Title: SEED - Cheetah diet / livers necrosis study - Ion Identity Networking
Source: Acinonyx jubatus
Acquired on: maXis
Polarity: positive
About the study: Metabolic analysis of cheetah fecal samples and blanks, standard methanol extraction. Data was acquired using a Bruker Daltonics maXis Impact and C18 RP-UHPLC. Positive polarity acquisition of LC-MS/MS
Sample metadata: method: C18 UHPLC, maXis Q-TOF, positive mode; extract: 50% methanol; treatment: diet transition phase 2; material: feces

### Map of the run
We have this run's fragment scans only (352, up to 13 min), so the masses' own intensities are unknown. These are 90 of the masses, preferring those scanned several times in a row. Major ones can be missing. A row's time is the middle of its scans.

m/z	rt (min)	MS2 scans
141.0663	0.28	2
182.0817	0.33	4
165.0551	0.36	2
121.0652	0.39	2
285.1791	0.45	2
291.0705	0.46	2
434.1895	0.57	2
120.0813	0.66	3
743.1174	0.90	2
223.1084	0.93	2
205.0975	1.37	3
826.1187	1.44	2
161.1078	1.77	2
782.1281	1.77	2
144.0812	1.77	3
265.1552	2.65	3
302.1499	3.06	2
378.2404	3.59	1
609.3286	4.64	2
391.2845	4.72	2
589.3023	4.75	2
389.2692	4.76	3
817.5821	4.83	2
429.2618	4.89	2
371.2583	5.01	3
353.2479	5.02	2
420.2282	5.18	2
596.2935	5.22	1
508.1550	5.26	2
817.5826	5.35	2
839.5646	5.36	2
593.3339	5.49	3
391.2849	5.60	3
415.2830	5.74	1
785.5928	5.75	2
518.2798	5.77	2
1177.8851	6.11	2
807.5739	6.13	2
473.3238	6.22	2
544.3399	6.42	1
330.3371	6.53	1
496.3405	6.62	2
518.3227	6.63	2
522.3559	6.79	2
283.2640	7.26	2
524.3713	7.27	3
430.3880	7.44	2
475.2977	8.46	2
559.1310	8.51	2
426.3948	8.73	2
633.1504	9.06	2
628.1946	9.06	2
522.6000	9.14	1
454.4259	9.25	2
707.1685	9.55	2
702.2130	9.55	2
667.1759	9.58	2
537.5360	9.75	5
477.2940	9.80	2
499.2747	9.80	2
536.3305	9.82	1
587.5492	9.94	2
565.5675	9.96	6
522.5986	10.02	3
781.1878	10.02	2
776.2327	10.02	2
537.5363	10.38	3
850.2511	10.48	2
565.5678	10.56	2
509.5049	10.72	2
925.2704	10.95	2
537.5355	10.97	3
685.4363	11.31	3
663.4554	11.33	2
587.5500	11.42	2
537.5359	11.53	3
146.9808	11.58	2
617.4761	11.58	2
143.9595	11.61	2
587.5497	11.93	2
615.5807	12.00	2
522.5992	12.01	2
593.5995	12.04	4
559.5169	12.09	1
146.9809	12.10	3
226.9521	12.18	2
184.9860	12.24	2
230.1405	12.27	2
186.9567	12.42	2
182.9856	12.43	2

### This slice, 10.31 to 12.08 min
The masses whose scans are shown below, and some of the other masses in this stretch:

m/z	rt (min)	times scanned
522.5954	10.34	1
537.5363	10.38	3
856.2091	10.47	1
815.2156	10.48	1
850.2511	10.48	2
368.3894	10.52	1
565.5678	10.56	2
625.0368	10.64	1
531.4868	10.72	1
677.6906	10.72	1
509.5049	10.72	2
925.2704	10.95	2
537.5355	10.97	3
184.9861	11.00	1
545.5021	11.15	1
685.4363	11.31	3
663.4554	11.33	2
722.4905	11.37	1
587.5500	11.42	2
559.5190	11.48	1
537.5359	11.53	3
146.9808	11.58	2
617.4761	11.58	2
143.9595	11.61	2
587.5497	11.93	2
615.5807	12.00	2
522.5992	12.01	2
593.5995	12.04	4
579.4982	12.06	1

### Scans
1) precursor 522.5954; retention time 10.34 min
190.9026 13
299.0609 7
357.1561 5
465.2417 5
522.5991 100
Ion formula probably C36H76N+. A better scan would help confirm this.

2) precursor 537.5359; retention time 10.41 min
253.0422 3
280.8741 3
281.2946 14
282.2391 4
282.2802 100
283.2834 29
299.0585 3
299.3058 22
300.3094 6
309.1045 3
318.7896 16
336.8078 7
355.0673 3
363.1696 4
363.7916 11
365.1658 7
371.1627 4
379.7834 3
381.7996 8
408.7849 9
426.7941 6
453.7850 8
Tentatively N-[2-(hexadecanoylamino)ethyl]hexadecanamide, CCCCCCCCCCCCCCCC(=O)NCCNC(=O)CCCCCCCCCCCCCCC or a related isomer (C34H68N2O2, [M+H]+). Confidence 0.64. Likely class: Fatty Acyls.
Peak assignments:
- 282.2802: C18H36NO+
- 299.3058: C18H39N2O+

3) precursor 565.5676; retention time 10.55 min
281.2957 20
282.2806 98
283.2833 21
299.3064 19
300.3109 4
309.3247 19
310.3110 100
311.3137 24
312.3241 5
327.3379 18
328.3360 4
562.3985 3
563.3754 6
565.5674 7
[M+H]+ of C36H72N2O2; probably N-[2-(hexadecanoylamino)ethyl]octadecanamide, CCCCCCCCCCCCCCCCCC(=O)NCCNC(=O)CCCCCCCCCCCCCCC or a near isomer. Confidence 0.73. Likely class: Fatty Acyls.
Peak assignments:
- 281.2957: C18H37N2+
- 282.2806: C18H36NO+
- 299.3064: C18H39N2O+
- 310.3110: C20H40NO+
- 327.3379: C20H43N2O+
- 565.5674: C36H73N2O2+ (precursor)

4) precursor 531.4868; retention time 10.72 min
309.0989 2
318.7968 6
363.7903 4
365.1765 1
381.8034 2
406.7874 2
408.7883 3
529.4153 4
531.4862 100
The ion is C32H64N2NaO2+. Another ion of the same compound would help confirm this.

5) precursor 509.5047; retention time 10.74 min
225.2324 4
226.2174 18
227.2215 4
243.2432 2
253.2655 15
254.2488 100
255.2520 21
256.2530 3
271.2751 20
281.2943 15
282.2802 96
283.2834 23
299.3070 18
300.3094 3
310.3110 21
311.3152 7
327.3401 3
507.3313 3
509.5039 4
Tentatively N-[2-(tetradecanoylamino)ethyl]hexadecanamide, CCCCCCCCCCCCCCCC(=O)NCCNC(=O)CCCCCCCCCCCCC or a related isomer (C32H64N2O2, [M+H]+). Confidence 0.50. Likely class: Fatty Acyls.
Peak assignments:
- 225.2324: C14H29N2+
- 226.2174: C14H28NO+
- 253.2655: C16H33N2+
- 254.2488: C16H32NO+
- 271.2751: C16H35N2O+
- 282.2802: C18H36NO+
- 299.3070: C18H39N2O+
- 310.3110: C20H40NO+
- 509.5039: C32H65N2O2+ (precursor)

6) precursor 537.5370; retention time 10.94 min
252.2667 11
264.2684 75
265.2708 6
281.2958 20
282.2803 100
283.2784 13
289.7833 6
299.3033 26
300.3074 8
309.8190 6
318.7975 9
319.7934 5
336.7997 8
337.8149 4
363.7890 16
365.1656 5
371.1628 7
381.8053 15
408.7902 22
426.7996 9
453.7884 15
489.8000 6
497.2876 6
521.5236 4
Tentatively N-[2-(hexadecanoylamino)ethyl]hexadecanamide, CCCCCCCCCCCCCCCC(=O)NCCNC(=O)CCCCCCCCCCCCCCC or a related isomer (C34H68N2O2, [M+H]+). Confidence 0.68. Likely class: Fatty Acyls. A better scan would help confirm this.
Peak assignments:
- 264.2684: C18H34N+
- 281.2958: C18H37N2+
- 282.2803: C18H36NO+

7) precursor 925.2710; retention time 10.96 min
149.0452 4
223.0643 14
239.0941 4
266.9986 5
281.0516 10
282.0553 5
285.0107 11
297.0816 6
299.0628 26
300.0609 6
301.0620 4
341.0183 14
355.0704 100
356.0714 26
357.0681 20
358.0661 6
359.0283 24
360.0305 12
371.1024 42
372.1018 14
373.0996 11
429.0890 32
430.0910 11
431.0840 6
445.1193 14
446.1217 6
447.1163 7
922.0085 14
Reads as siloxane background ion. Confidence 0.95.

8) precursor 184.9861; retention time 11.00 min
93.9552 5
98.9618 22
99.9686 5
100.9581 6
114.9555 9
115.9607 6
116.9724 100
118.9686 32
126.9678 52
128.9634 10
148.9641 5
Reads as inorganic or metal-containing ion. Confidence 0.80.

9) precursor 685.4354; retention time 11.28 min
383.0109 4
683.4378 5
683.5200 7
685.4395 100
The ion is C42H63NaO4P+. Another ion of the same compound would help confirm this.

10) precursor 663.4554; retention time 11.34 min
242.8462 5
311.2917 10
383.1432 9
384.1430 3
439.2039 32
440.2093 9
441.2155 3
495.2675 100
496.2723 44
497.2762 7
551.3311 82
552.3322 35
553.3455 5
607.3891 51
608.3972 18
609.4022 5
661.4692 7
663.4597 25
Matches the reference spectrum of Tris(2,4-di-tert-butylphenyl)phosphate. Formula C42H63O4P, ion [M+H]+, structure CC(C)(C)c1ccc(OP(=O)(Oc2ccc(C(C)(C)C)cc2C(C)(C)C)Oc2ccc(C(C)(C)C)cc2C(C)(C)C)c(C(C)(C)C)c1. A positional isomer or stereoisomer could give the same spectrum. Class: Organic phosphoric acids and derivatives.
Peak assignments:
- 383.1432: C22H24O4P+
- 439.2039: C26H32O4P+
- 495.2675: C30H40O4P+
- 551.3311: C34H48O4P+
- 663.4597: C42H64O4P+ (precursor)

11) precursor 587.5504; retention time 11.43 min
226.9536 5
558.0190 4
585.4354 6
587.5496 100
Reads as inorganic or metal-containing ion. A better scan would help confirm this. Confidence 0.78.

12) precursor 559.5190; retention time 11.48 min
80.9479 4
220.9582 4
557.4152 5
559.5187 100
The ion is C34H68N2NaO2+. Another ion of the same compound would help confirm this.

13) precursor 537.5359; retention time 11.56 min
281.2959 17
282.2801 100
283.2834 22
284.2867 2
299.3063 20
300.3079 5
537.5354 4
Tentatively N-[2-(hexadecanoylamino)ethyl]hexadecanamide, CCCCCCCCCCCCCCCC(=O)NCCNC(=O)CCCCCCCCCCCCCCC or a related isomer (C34H68N2O2, [M+H]+). Confidence 0.68. Likely class: Fatty Acyls.
Peak assignments:
- 281.2959: C18H37N2+
- 282.2801: C18H36NO+
- 299.3063: C18H39N2O+
- 537.5354: C34H69N2O2+ (precursor)

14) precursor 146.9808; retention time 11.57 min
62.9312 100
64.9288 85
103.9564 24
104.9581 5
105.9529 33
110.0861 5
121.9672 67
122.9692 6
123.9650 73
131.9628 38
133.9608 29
Reads as inorganic or metal-containing ion. Confidence 0.80.

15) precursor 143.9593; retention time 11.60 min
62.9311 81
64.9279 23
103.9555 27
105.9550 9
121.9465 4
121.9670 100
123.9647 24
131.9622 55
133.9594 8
Reads as inorganic or metal-containing ion. Confidence 0.80.

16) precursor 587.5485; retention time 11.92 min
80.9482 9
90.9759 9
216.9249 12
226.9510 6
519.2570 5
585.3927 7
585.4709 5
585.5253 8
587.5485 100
Reads as inorganic or metal-containing ion. Confidence 0.65.

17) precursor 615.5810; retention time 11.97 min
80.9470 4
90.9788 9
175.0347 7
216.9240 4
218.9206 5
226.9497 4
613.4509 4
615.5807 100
The ion is C38H76N2NaO2+. Another ion of the same compound would help confirm this.

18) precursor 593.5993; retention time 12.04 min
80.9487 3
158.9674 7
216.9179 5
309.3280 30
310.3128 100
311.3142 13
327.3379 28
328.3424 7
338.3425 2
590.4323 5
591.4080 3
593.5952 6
[M+H]+ of C38H76N2O2; probably CCCCCCCCCCCCCCCCCC(=O)NCCNC(=O)CCCCCCCCCCCCCCCCC or a near isomer. Confidence 0.75. Likely class: Fatty Acyls.
Peak assignments:
- 309.3280: C20H41N2+
- 310.3128: C20H40NO+
- 327.3379: C20H43N2O+
- 593.5952: C38H77N2O2+ (precursor)

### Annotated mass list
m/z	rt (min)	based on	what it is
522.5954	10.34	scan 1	tentatively C36H76N+
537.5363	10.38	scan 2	tentatively N-[2-(hexadecanoylamino)ethyl]hexadecanamide or an isomer, C34H68N2O2 [M+H]+, usually a lab contaminant
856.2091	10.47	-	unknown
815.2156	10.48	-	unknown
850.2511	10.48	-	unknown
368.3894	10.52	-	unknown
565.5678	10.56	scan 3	likely N-[2-(hexadecanoylamino)ethyl]octadecanamide or an isomer, C36H72N2O2 [M+H]+, usually a lab contaminant
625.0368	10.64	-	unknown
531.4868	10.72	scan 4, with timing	probably [M+Na]+ of the molecule that gives 509.5049 (C32H64N2O2), usually a lab contaminant
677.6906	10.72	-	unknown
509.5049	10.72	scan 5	tentatively N-[2-(tetradecanoylamino)ethyl]hexadecanamide or an isomer, C32H64N2O2 [M+H]+, usually a lab contaminant
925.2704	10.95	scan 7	probably a siloxane background ion
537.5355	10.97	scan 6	tentatively N-[2-(hexadecanoylamino)ethyl]hexadecanamide or an isomer, C34H68N2O2 [M+H]+, usually a lab contaminant
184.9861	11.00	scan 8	probably an inorganic or metal-containing ion
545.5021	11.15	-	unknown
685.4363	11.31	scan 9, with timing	probably [M+Na]+ of the molecule that gives 663.4554 (putatively Tris(2,4-di-tert-butylphenyl)phosphate), usually a lab contaminant
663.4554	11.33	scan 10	putatively Tris(2,4-di-tert-butylphenyl)phosphate, C42H63O4P [M+H]+, usually a lab contaminant
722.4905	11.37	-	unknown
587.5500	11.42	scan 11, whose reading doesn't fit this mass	unknown
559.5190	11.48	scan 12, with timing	probably [M+Na]+ of the molecule that gives 537.5359 (tentatively N-[2-(hexadecanoylamino)ethyl]hexadecanamide or an isomer), usually a lab contaminant
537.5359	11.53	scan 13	tentatively N-[2-(hexadecanoylamino)ethyl]hexadecanamide or an isomer, C34H68N2O2 [M+H]+, usually a lab contaminant
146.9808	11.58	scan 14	probably an inorganic or metal-containing ion
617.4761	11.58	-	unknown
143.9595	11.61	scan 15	probably an inorganic or metal-containing ion
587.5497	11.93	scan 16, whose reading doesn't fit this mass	unknown
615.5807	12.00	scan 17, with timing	probably [M+Na]+ of the molecule that gives 593.5995 (C38H76N2O2), usually a lab contaminant
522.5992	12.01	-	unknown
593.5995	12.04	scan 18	likely CCCCCCCCCCCCCCCCCC(=O)NCCNC(=O)CCCCCCCCCCCCCCCCC or an isomer, C38H76N2O2 [M+H]+, usually a lab contaminant
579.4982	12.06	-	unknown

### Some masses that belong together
- At 10.72 min, 2 masses probably come from one molecule, tentatively N-[2-(tetradecanoylamino)ethyl]hexadecanamide or an isomer (C32H64N2O2), usually a lab contaminant: 509.5049 [M+H]+ and 531.4868 [M+Na]+.
- At 11.33 min, 2 masses probably come from one molecule, putatively Tris(2,4-di-tert-butylphenyl)phosphate (C42H63O4P), usually a lab contaminant: 663.4554 [M+H]+ and 685.4363 [M+Na]+.
- At 11.53 min, 2 masses probably come from one molecule, tentatively N-[2-(hexadecanoylamino)ethyl]hexadecanamide or an isomer (C34H68N2O2), usually a lab contaminant: 537.5359 [M+H]+ and 559.5190 [M+Na]+.
- At 12.04 min, 2 masses probably come from one molecule, likely CCCCCCCCCCCCCCCCCC(=O)NCCNC(=O)CCCCCCCCCCCCCCCCC or an isomer (C38H76N2O2), usually a lab contaminant: 593.5995 [M+H]+ and 615.5807 [M+Na]+.